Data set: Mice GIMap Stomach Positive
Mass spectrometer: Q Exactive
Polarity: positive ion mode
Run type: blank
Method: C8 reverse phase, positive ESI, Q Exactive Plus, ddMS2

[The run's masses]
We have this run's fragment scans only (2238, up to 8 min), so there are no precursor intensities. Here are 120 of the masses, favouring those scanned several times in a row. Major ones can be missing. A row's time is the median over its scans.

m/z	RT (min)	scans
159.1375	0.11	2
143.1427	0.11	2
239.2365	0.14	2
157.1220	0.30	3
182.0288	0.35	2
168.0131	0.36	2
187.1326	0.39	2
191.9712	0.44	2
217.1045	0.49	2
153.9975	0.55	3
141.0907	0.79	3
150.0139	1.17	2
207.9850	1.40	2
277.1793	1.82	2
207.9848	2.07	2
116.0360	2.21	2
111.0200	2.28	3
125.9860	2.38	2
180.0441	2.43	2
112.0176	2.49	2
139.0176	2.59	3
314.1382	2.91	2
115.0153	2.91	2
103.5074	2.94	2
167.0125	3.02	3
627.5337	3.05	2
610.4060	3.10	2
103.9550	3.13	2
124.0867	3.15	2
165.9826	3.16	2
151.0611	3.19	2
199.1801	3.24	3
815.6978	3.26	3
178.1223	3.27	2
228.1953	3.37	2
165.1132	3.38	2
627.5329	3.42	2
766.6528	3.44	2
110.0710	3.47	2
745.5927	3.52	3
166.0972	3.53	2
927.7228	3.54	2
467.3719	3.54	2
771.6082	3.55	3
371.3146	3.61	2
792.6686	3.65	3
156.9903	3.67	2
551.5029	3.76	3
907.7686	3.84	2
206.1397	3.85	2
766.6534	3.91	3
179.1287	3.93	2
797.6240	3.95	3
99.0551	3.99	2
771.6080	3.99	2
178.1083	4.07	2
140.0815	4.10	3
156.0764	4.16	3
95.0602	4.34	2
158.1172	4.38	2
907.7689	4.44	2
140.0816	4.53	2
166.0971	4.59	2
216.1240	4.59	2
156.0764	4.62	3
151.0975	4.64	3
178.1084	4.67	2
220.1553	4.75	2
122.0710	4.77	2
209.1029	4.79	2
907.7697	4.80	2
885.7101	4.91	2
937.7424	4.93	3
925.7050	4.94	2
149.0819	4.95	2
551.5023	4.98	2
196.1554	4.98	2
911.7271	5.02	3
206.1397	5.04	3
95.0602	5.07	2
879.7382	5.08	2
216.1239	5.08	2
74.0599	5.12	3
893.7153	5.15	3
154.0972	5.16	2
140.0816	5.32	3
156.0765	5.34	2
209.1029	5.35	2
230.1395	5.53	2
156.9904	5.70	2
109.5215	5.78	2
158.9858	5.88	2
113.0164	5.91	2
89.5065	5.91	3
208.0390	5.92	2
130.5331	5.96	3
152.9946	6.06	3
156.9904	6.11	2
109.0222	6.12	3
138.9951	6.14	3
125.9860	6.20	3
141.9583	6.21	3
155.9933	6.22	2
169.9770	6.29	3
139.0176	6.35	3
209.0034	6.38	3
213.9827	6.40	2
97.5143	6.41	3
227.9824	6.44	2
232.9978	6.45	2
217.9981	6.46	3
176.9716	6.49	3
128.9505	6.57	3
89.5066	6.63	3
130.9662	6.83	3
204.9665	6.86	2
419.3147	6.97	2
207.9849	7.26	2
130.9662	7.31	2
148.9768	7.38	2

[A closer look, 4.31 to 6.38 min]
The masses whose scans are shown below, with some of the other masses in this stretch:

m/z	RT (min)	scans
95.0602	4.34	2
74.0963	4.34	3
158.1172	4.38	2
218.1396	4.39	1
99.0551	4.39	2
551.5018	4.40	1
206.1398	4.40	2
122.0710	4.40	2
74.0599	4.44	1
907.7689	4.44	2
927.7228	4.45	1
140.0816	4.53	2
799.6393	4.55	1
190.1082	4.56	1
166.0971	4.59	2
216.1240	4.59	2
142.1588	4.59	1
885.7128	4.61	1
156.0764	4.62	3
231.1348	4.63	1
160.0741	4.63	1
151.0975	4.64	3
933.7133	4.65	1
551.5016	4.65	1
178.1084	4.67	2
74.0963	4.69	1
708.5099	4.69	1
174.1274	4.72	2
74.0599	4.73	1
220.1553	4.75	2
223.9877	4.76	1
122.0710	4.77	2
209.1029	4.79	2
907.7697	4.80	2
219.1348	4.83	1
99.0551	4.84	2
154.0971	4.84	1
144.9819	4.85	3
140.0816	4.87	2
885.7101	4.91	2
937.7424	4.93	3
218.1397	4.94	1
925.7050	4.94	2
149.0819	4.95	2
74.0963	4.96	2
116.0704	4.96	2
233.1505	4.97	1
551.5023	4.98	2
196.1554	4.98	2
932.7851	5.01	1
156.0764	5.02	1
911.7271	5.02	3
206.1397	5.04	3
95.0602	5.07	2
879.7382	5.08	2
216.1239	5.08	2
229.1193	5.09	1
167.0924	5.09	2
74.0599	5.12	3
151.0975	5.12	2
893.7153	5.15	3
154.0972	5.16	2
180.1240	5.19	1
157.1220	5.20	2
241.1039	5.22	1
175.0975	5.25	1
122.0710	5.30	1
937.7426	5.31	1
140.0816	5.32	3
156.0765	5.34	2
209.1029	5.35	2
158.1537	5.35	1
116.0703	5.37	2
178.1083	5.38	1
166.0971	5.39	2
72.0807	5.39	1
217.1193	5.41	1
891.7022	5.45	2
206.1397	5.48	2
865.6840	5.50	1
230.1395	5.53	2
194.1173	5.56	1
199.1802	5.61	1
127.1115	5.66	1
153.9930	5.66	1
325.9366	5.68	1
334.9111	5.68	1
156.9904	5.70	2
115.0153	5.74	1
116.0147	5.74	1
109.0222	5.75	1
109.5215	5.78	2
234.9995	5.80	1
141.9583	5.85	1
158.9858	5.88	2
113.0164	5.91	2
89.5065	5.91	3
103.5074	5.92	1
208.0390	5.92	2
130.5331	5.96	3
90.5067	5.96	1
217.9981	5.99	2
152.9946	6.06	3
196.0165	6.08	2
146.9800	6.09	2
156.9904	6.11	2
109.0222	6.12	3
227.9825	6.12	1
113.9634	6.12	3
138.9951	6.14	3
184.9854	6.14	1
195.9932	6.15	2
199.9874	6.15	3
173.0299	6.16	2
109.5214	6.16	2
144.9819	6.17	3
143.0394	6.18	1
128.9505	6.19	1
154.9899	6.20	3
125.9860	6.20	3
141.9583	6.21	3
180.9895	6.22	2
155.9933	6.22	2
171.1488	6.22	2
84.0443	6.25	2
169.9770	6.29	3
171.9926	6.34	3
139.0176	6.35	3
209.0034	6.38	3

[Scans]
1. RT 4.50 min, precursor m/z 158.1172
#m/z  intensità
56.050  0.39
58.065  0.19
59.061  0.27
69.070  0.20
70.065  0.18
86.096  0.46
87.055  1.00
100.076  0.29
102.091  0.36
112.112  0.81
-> C8H16NO2+; most likely C8H15NO2 as [M+H]+. No structure assigned. Confidence 0.83.
Chance of each structure for C8H15NO2 [M+H]+: 2-(ethenylamino)-4-methylpentanoic acid, C=CNC(CC(C)C)C(=O)O: 0.12 | 2-methyl-4-(2-methylpropyl)-1,3-oxazolidin-5-one, CC(C)CC1NC(C)OC1=O: 0.04 | none of these: 0.84
Annotated peaks: m/z 56.050 C3H6N+ | m/z 58.065 C3H8N+ | m/z 69.070 C5H9+ | m/z 70.065 C4H8N+ | m/z 86.096 C5H12N+ | m/z 100.076 C5H10NO+ | m/z 102.091 C5H12NO+ | m/z 112.112 C7H14N+

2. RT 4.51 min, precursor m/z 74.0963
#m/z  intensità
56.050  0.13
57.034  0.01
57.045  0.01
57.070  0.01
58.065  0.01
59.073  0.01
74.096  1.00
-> Ion formula probably C4H12N+. Possibly formed in the source.

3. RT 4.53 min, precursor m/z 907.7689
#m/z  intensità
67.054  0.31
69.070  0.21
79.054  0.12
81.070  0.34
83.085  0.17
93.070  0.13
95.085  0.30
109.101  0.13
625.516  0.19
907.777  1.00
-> Low-mass fragments fit 109.101 C8H13+, 95.085 C7H11+, 93.070 C7H9+, 83.085 C6H11+, 81.070 C6H9+, 79.054 C6H7+, 69.070 C5H9+, 67.054 C5H7+.

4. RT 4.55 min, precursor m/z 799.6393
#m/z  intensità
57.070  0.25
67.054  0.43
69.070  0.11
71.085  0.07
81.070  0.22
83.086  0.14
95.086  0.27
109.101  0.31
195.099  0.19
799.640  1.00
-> Ion formula probably C48H88NaO7+.
Annotated peaks: m/z 57.070 C4H9+ | m/z 67.054 C5H7+ | m/z 69.070 C5H9+ | m/z 71.085 C5H11+ | m/z 81.070 C6H9+ | m/z 83.086 C6H11+ | m/z 95.086 C7H11+ | m/z 109.101 C8H13+ | m/z 195.099 C9H16NaO3+ | m/z 799.640 C48H88NaO7+ (precursor)

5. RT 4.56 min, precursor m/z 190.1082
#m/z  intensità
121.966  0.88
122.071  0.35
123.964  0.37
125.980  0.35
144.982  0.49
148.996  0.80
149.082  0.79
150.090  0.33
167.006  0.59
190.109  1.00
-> Ion formula C9H12N5+; adduct and structure open. Another ion of the same compound would help confirm this.

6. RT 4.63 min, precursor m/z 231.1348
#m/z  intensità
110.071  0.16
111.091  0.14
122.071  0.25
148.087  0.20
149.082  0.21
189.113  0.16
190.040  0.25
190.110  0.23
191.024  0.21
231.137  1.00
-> Low-mass fragments fit 149.082 C7H9N4+, 148.087 C8H10N3+, 122.071 C6H8N3+, 111.091 C6H11N2+, 110.071 C5H8N3+.

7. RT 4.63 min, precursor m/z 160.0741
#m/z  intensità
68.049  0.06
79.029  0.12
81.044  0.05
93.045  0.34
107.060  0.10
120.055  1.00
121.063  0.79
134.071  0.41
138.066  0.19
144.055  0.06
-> Low-mass fragments fit 144.055 C8H6N3+, 120.055 C6H6N3+, 93.045 C5H5N2+, 68.049 C4H6N+.

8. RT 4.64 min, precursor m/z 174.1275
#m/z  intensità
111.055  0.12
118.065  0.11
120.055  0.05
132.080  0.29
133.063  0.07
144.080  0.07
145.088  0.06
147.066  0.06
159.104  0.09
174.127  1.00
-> Likely 2,2,4-Trimethyl-1,2-dihydroquinoline, CC1=CC(C)(C)Nc2ccccc21 (C12H15N, [M+H]+). Confidence 0.80. Class: Quinolines and derivatives.
Chance of each structure for C12H15N [M+H]+: 2,2,4-Trimethyl-1,2-dihydroquinoline, CC1=CC(C)(C)Nc2ccccc21: 0.80 | none of these: 0.20
Annotated peaks: m/z 118.065 C8H8N+ | m/z 132.080 C9H10N+ | m/z 144.080 C10H10N+ | m/z 145.088 C10H11N+• | m/z 159.104 C11H13N+• | m/z 174.127 C12H16N+ (precursor)

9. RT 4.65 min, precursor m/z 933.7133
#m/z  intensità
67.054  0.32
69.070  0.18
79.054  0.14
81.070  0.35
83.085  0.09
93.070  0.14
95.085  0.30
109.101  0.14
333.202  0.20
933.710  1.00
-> Ion formula probably C57H98NaO8+.
Annotated peaks: m/z 67.054 C5H7+ | m/z 69.070 C5H9+ | m/z 79.054 C6H7+ | m/z 81.070 C6H9+ | m/z 83.085 C6H11+ | m/z 93.070 C7H9+ | m/z 95.085 C7H11+ | m/z 109.101 C8H13+ | m/z 333.202 C18H30NaO4+ | m/z 933.710 C57H98NaO8+ (precursor)

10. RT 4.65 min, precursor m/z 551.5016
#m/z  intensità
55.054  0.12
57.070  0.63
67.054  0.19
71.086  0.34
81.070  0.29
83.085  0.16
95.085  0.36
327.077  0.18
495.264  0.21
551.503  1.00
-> Ion formula probably C35H67O4+.
Annotated peaks: m/z 55.054 C4H7+ | m/z 57.070 C4H9+ | m/z 67.054 C5H7+ | m/z 71.086 C5H11+ | m/z 81.070 C6H9+ | m/z 83.085 C6H11+ | m/z 95.085 C7H11+ | m/z 551.503 C35H67O4+ (precursor)

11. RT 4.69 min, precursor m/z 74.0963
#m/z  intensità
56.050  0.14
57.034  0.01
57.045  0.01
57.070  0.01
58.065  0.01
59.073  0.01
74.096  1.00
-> Ion formula probably C4H12N+. Possibly formed in the source.

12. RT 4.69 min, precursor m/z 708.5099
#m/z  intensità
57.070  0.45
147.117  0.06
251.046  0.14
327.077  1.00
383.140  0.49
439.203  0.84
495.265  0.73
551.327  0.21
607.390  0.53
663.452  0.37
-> Neutral losses: C2H7N to 663.452. Low-mass fragments fit 147.117 C11H15+, 57.070 C4H9+. Formula candidates: C44H71NO4P+, score 0.20.

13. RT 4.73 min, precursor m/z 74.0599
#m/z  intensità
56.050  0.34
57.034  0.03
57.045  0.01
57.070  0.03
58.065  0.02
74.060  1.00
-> Tentatively Aminoacetone, CC(=O)CN (C3H7NO, [M+H]+). Confidence 0.52.
Chance of each structure for C3H7NO [M+H]+: Aminoacetone, CC(=O)CN: 0.52 | none of these: 0.48
Annotated peaks: m/z 56.050 C3H6N+ | m/z 57.034 C3H5O+ | m/z 74.060 C3H8NO+ (precursor)

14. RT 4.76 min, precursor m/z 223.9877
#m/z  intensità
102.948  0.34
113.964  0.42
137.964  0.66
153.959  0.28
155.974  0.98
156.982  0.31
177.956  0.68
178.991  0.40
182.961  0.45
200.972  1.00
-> Likely inorganic or metal-containing ion. Confidence 0.80.

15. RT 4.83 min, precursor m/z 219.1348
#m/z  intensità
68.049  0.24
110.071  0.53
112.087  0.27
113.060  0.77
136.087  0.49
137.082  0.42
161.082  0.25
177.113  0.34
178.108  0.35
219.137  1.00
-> Possibly a dimer of the ion at 110.071. Low-mass fragments fit 161.082 C8H9N4+, 137.082 C6H9N4+, 136.087 C7H10N3+, 113.060 C6H9O2+, 112.087 C5H10N3+, 110.071 C5H8N3+, 68.049 C4H6N+.

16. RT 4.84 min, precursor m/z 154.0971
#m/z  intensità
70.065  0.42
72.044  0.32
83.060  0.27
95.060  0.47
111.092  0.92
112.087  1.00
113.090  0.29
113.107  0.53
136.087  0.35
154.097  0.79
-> C7H12N3O+; most likely C7H11N3O as [M+H]+. No structure assigned. Confidence 0.88.
Chance of each structure for C7H11N3O [M+H]+: N-Acetylhistamine, CC(=O)NCCc1c[nH]cn1: 0.37 | none of these: 0.63
Annotated peaks: m/z 70.065 C4H8N+ | m/z 72.044 C3H6NO+ | m/z 83.060 C4H7N2+ | m/z 95.060 C5H7N2+ | m/z 111.092 C6H11N2+ | m/z 112.087 C5H10N3+ | m/z 136.087 C7H10N3+ | m/z 154.097 C7H12N3O+ (precursor)

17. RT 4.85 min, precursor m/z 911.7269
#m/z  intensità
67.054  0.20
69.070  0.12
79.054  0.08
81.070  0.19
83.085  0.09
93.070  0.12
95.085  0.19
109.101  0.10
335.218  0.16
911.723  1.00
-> Low-mass fragments fit 109.101 C8H13+, 95.085 C7H11+, 93.070 C7H9+, 83.085 C6H11+, 81.070 C6H9+, 79.054 C6H7+, 69.070 C5H9+, 67.054 C5H7+.

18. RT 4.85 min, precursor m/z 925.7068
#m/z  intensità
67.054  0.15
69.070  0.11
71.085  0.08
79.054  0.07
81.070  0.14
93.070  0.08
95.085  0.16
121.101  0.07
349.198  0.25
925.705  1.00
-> Low-mass fragments fit 121.101 C9H13+, 95.085 C7H11+, 93.070 C7H9+, 81.070 C6H9+, 79.054 C6H7+, 71.085 C5H11+, 69.070 C5H9+, 67.054 C5H7+.

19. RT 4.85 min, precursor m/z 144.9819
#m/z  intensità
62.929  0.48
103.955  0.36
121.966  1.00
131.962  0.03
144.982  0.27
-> Likely inorganic or metal-containing ion. Confidence 0.80.

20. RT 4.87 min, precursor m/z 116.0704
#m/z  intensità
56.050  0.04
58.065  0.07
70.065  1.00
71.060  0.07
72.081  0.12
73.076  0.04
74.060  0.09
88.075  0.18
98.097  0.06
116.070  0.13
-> Likely Proline, O=C(O)C1CCCN1 (C5H9NO2, [M+H]+). Confidence 0.81. Class: Carboxylic acids and derivatives.
Chance of each structure for C5H9NO2 [M+H]+: Proline, O=C(O)C1CCCN1: 0.81 | none of these: 0.19
Annotated peaks: m/z 58.065 C3H8N+ | m/z 70.065 C4H8N+ pyrrolinium (proline/pyrrolidine immonium) | m/z 72.081 C4H10N+ | m/z 74.060 C3H8NO+ | m/z 88.075 C4H10NO+ | m/z 116.070 C5H10NO2+ (precursor)

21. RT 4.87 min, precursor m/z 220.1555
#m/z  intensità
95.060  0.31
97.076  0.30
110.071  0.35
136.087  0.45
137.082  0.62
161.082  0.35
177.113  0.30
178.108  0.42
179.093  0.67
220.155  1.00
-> Ion formula probably C11H18N5+. Confidence 0.52.
Annotated peaks: m/z 95.060 C5H7N2+ | m/z 97.076 C5H9N2+ | m/z 110.071 C5H8N3+ | m/z 136.087 C7H10N3+ | m/z 137.082 C6H9N4+ | m/z 161.082 C8H9N4+ | m/z 178.108 C8H12N5+ | m/z 220.155 C11H18N5+ (precursor)

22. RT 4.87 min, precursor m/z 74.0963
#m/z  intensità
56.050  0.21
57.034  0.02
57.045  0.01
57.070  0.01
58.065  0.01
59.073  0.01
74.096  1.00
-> Ion formula probably C4H12N+. Possibly formed in the source.

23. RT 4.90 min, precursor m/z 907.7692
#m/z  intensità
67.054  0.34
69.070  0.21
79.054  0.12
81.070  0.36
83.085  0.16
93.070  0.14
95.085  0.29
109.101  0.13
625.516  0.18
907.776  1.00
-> Ion formula probably C57H104NaO6+.
Annotated peaks: m/z 67.054 C5H7+ | m/z 69.070 C5H9+ | m/z 79.054 C6H7+ | m/z 81.070 C6H9+ | m/z 83.085 C6H11+ | m/z 93.070 C7H9+ | m/z 95.085 C7H11+ | m/z 109.101 C8H13+ | m/z 907.776 C57H104NaO6+ (precursor)

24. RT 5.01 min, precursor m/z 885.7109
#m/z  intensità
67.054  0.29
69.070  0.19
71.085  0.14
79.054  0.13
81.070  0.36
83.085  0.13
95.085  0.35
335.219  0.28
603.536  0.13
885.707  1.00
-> Low-mass fragments fit 95.085 C7H11+, 83.085 C6H11+, 81.070 C6H9+, 79.054 C6H7+, 71.085 C5H11+, 69.070 C5H9+, 67.054 C5H7+.

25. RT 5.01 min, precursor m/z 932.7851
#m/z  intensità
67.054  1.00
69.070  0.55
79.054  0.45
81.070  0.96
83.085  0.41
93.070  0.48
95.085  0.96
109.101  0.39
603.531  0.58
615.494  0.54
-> Ion formula probably C57H106NO8+.
Annotated peaks: m/z 67.054 C5H7+ | m/z 69.070 C5H9+ | m/z 79.054 C6H7+ | m/z 81.070 C6H9+ | m/z 83.085 C6H11+ | m/z 93.070 C7H9+ | m/z 95.085 C7H11+ | m/z 109.101 C8H13+

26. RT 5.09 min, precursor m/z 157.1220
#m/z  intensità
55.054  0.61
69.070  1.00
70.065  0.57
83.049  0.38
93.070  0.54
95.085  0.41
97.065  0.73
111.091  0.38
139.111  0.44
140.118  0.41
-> Neutral losses: H2O to 139.111. Low-mass fragments fit 140.118 C7H14N3+, 139.111 C9H15O+, 111.091 C6H11N2+, 97.065 C6H9O+, 95.085 C7H11+, 83.049 C5H7O+, 69.070 C5H9+, 55.054 C4H7+.

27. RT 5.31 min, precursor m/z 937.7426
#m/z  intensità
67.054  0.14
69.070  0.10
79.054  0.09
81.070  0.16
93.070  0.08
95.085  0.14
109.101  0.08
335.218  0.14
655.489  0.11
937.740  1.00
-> Ion formula probably C57H102NaO8+.
Annotated peaks: m/z 67.054 C5H7+ | m/z 69.070 C5H9+ | m/z 79.054 C6H7+ | m/z 81.070 C6H9+ | m/z 93.070 C7H9+ | m/z 95.085 C7H11+ | m/z 109.101 C8H13+ | m/z 335.218 C18H32NaO4+ | m/z 655.489 C39H68NaO6+ | m/z 937.740 C57H102NaO8+ (precursor)

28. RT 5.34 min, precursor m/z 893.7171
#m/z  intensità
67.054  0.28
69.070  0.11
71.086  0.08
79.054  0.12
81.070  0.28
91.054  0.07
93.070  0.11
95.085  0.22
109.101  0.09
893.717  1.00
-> Ion formula probably C55H98NaO7+.
Annotated peaks: m/z 67.054 C5H7+ | m/z 69.070 C5H9+ | m/z 71.086 C5H11+ | m/z 79.054 C6H7+ | m/z 81.070 C6H9+ | m/z 91.054 C7H7+ | m/z 93.070 C7H9+ | m/z 95.085 C7H11+ | m/z 109.101 C8H13+ | m/z 893.717 C55H98NaO7+ (precursor)

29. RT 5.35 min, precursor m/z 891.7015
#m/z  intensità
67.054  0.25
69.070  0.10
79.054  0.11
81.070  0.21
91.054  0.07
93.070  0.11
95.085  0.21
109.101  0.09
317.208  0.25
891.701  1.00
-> Ion formula probably C55H96NaO7+.
Annotated peaks: m/z 67.054 C5H7+ | m/z 69.070 C5H9+ | m/z 79.054 C6H7+ | m/z 81.070 C6H9+ | m/z 91.054 C7H7+ | m/z 93.070 C7H9+ | m/z 95.085 C7H11+ | m/z 109.101 C8H13+ | m/z 317.208 C18H30NaO3+ | m/z 891.701 C55H96NaO7+ (precursor)

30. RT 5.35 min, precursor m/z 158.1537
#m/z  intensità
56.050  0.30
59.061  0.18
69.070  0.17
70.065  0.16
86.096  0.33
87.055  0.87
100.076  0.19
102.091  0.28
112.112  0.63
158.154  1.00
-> C9H20NO+; most likely C9H19NO as [M+H]+. No structure assigned. Confidence 0.87.
Annotated peaks: m/z 56.050 C3H6N+ | m/z 69.070 C5H9+ | m/z 70.065 C4H8N+ | m/z 86.096 C5H12N+ | m/z 100.076 C5H10NO+ | m/z 102.091 C5H12NO+ | m/z 112.112 C7H14N+ | m/z 158.154 C9H20NO+ (precursor)

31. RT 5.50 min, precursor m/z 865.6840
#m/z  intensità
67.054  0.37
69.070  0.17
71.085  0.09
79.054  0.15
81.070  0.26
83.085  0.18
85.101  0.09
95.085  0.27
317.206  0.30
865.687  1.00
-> Ion formula probably C53H94NaO7+.
Annotated peaks: m/z 67.054 C5H7+ | m/z 69.070 C5H9+ | m/z 71.085 C5H11+ | m/z 79.054 C6H7+ | m/z 81.070 C6H9+ | m/z 83.085 C6H11+ | m/z 85.101 C6H13+ | m/z 95.085 C7H11+ | m/z 865.687 C53H94NaO7+ (precursor)

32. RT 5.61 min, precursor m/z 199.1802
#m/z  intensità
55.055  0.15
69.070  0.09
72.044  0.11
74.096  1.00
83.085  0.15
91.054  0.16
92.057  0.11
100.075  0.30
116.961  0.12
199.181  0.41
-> C11H23N2O+; most likely C11H22N2O as [M+H]+. No structure assigned. Confidence 0.89. Class: Organic carbonic acids and derivatives.
Chance of each structure for C11H22N2O [M+H]+: 3-cyclohexyl-1,1-diethylurea, CCN(CC)C(=O)NC1CCCCC1: 0.20 | none of these: 0.80
Annotated peaks: m/z 55.055 C4H7+ | m/z 69.070 C5H9+ | m/z 72.044 C3H6NO+ | m/z 74.096 C4H12N+ | m/z 83.085 C6H11+ | m/z 91.054 C7H7+ | m/z 100.075 C5H10NO+ | m/z 199.181 C11H23N2O+ (precursor)

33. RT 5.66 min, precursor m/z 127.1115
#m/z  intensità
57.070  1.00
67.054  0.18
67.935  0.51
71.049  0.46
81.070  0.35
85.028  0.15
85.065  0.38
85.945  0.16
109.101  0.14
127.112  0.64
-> Ion formula probably C8H15O+. This spectrum alone may not be enough to confirm it. Confidence 0.83.
Chance of each structure for C8H14O [M+H]+: Oct-1-en-3-one, C=CC(=O)CCCCC: 0.09 | none of these: 0.91
Annotated peaks: m/z 57.070 C4H9+ | m/z 67.054 C5H7+ | m/z 71.049 C4H7O+ | m/z 81.070 C6H9+ | m/z 85.065 C5H9O+ | m/z 109.101 C8H13+ | m/z 127.112 C8H15O+ (precursor)

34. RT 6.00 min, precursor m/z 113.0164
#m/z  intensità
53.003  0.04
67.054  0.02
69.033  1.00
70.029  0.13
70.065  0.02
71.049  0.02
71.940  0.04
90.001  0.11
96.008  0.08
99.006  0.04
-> Unassigned.

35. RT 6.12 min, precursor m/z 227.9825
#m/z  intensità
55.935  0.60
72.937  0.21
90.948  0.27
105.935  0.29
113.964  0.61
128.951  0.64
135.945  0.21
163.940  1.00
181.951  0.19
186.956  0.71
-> Likely inorganic or metal-containing ion. Confidence 0.80.

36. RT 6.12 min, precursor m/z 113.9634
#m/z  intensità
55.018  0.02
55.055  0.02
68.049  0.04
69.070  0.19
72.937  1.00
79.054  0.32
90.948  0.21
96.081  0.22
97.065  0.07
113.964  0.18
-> Reads as iron adduct ion (FeC2H4NO+). Confidence 0.97.

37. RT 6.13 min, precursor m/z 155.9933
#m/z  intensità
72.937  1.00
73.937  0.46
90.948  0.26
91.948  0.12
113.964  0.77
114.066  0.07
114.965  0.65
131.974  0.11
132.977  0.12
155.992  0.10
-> Likely inorganic or metal-containing ion. Confidence 0.80.

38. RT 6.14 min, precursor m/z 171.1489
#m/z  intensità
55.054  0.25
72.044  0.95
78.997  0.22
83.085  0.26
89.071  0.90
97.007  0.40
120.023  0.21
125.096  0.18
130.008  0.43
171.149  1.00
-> C9H19N2O+; most likely C9H18N2O as [M+H]+. No structure assigned. Confidence 0.75.
Chance of each structure for C9H18N2O [M+H]+: 3-Cyclohexyl-1,1-dimethylurea, CN(C)C(=O)NC1CCCCC1: 0.41 | none of these: 0.59
Annotated peaks: m/z 55.054 C4H7+ | m/z 72.044 C3H6NO+ | m/z 83.085 C6H11+ | m/z 89.071 C3H9N2O+ | m/z 125.096 C8H13O+ | m/z 171.149 C9H19N2O+ (precursor)

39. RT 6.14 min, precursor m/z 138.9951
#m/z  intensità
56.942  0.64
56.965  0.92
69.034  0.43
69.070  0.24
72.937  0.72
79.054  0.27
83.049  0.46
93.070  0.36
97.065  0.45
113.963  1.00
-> Likely inorganic or metal-containing ion. Confidence 0.80.

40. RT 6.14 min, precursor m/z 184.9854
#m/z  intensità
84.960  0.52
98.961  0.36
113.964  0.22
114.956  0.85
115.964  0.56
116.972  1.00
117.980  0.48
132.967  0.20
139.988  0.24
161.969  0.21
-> Likely inorganic or metal-containing ion. Confidence 0.80.

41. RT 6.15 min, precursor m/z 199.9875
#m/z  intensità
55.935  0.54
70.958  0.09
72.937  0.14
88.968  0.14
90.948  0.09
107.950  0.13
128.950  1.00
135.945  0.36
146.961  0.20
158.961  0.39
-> Likely inorganic or metal-containing ion. Confidence 0.80.

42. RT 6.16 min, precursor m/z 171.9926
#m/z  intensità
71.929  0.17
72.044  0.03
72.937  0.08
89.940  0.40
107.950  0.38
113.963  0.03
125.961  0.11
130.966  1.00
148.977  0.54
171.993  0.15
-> Likely inorganic or metal-containing ion. Confidence 0.80.

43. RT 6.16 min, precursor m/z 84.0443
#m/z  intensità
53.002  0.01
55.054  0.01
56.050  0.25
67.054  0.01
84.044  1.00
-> C4H6NO+; most likely C4H5NO as [M+H]+. No structure assigned. Confidence 0.80.
Annotated peaks: m/z 56.050 C3H6N+ | m/z 84.044 C4H6NO+ (precursor)

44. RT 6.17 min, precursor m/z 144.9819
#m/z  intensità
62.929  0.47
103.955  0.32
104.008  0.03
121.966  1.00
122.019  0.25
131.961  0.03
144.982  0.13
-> Likely inorganic or metal-containing ion. Confidence 0.80.

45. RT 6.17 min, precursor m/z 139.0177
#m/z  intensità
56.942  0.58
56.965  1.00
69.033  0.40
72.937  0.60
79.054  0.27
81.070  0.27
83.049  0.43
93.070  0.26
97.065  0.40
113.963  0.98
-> Likely inorganic or metal-containing ion. A better scan would help confirm this. Confidence 0.78.

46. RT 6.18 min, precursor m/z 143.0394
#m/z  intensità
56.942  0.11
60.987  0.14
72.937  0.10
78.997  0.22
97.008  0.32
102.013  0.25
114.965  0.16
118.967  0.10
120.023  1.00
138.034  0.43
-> Unknown.

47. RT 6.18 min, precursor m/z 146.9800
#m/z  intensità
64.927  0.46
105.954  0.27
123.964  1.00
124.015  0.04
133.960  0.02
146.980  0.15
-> Likely inorganic or metal-containing ion. Confidence 0.80.

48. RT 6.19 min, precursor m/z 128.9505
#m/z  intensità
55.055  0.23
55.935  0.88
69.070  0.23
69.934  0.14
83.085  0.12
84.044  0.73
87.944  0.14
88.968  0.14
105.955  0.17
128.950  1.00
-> Ion formula probably C2H3Cl2O2+. Much of the strong signal is not assigned to this ion.

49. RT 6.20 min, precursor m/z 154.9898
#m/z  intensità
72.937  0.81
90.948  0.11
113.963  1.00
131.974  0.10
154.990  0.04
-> Likely inorganic or metal-containing ion. Confidence 0.80.

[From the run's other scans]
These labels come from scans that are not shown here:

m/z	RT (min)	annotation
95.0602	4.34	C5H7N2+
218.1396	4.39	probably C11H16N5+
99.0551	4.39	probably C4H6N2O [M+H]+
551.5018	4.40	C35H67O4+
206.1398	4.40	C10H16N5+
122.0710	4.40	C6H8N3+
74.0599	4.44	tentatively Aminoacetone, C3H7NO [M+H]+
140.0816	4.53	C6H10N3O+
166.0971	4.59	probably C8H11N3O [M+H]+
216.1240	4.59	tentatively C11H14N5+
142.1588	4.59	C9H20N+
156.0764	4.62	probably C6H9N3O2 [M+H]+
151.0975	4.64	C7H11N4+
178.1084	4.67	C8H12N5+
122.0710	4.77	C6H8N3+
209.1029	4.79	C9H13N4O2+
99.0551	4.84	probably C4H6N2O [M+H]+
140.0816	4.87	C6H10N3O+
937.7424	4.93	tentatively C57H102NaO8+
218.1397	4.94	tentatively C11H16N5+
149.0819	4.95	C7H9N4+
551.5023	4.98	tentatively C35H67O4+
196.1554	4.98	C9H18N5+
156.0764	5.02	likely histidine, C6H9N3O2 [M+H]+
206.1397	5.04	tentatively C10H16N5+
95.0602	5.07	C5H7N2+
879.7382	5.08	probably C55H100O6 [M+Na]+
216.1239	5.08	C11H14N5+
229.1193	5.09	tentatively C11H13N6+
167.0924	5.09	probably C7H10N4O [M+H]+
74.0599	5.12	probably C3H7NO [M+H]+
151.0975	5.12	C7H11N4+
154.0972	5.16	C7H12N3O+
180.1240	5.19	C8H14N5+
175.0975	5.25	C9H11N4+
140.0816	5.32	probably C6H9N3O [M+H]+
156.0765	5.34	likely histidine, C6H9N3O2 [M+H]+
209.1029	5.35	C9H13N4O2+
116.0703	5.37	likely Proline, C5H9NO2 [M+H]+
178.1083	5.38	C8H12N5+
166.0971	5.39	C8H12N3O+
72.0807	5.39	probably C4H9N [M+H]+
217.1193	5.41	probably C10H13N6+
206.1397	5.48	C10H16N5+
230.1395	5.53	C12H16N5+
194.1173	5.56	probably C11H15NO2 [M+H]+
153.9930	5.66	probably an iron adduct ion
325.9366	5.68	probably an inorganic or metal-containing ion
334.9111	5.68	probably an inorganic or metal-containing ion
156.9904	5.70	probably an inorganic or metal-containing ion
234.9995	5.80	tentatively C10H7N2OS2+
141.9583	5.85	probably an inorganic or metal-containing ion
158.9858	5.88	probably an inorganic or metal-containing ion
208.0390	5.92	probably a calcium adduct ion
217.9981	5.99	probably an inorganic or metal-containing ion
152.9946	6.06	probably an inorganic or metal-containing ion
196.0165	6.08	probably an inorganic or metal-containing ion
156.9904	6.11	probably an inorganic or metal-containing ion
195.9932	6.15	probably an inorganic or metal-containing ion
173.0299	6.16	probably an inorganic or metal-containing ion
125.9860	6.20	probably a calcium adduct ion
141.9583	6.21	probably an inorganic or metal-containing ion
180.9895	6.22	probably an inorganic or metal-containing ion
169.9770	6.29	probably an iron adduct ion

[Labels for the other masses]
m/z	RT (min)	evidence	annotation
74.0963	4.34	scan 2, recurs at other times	tentatively C4H12N+ (perhaps background, or a peak's tail)
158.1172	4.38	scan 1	probably C8H15NO2 [M+H]+
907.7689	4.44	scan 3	no label
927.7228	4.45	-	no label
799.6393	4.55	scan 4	tentatively C48H88NaO7+
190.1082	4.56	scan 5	probably C9H12N5+
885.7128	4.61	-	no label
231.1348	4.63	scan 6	no label
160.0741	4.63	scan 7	no label
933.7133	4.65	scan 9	tentatively C57H98NaO8+
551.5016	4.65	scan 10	tentatively C35H67O4+
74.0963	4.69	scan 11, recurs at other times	tentatively C4H12N+ (perhaps background, or a peak's tail)
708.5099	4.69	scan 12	no label
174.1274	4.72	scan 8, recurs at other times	likely 2,2,4-Trimethyl-1,2-dihydroquinoline, C12H15N [M+H]+, usually a lab contaminant (perhaps background, or a peak's tail)
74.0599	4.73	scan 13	tentatively Aminoacetone, C3H7NO [M+H]+
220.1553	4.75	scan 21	tentatively C11H18N5+
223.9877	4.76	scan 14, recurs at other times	probably an inorganic or metal-containing ion (perhaps background, or a peak's tail)
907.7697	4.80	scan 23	tentatively C57H104NaO6+
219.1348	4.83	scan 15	no label
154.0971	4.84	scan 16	probably C7H11N3O [M+H]+
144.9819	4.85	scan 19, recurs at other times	probably an inorganic or metal-containing ion (perhaps background, or a peak's tail)
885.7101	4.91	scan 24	no label
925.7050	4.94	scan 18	no label
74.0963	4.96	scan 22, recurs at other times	tentatively C4H12N+ (perhaps background, or a peak's tail)
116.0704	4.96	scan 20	likely Proline, C5H9NO2 [M+H]+
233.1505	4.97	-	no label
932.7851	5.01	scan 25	tentatively C57H106NO8+
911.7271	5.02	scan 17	no label
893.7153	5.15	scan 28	tentatively C55H98NaO7+
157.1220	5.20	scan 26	no label
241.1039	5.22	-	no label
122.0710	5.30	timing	probably [M+H-H2O]+ of the molecule that gives 140.0816 (C6H9N3O)
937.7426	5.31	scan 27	tentatively C57H102NaO8+
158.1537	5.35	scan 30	probably C9H19NO [M+H]+
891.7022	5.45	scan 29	tentatively C55H96NaO7+
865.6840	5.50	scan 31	tentatively C53H94NaO7+
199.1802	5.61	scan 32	probably C11H22N2O [M+H]+
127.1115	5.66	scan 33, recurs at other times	tentatively C8H15O+ (perhaps background, or a peak's tail)
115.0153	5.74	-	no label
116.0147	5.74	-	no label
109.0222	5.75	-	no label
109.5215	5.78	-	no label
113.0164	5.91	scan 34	no label
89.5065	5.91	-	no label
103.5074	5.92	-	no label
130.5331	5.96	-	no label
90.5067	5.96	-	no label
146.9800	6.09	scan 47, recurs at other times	probably an inorganic or metal-containing ion (perhaps background, or a peak's tail)
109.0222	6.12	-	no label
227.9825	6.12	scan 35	probably an inorganic or metal-containing ion
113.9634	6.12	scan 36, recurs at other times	probably an iron adduct ion (perhaps background, or a peak's tail)
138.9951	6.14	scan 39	probably an inorganic or metal-containing ion
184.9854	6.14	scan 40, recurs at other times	probably an inorganic or metal-containing ion (perhaps background, or a peak's tail)
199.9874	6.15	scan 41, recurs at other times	probably an inorganic or metal-containing ion (perhaps background, or a peak's tail)
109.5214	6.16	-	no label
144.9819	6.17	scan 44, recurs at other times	probably an inorganic or metal-containing ion (perhaps background, or a peak's tail)
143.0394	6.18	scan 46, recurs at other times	no label (perhaps background, or a peak's tail)
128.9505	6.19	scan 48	tentatively C2H3Cl2O2+ (the spectrum may be mixed)
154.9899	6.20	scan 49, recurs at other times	probably an inorganic or metal-containing ion (perhaps background, or a peak's tail)
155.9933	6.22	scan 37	probably an inorganic or metal-containing ion
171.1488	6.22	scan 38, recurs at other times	probably C9H18N2O [M+H]+ (perhaps background, or a peak's tail)
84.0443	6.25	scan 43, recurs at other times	probably C4H5NO [M+H]+ (perhaps background, or a peak's tail)
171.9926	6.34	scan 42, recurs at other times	probably an inorganic or metal-containing ion (perhaps background, or a peak's tail)
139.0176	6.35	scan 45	probably an inorganic or metal-containing ion
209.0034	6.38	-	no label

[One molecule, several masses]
- At 5.32 min, 2 masses probably come from one molecule, C6H9N3O: 140.0816 [M+H]+ and 122.0710 [M+H-H2O]+.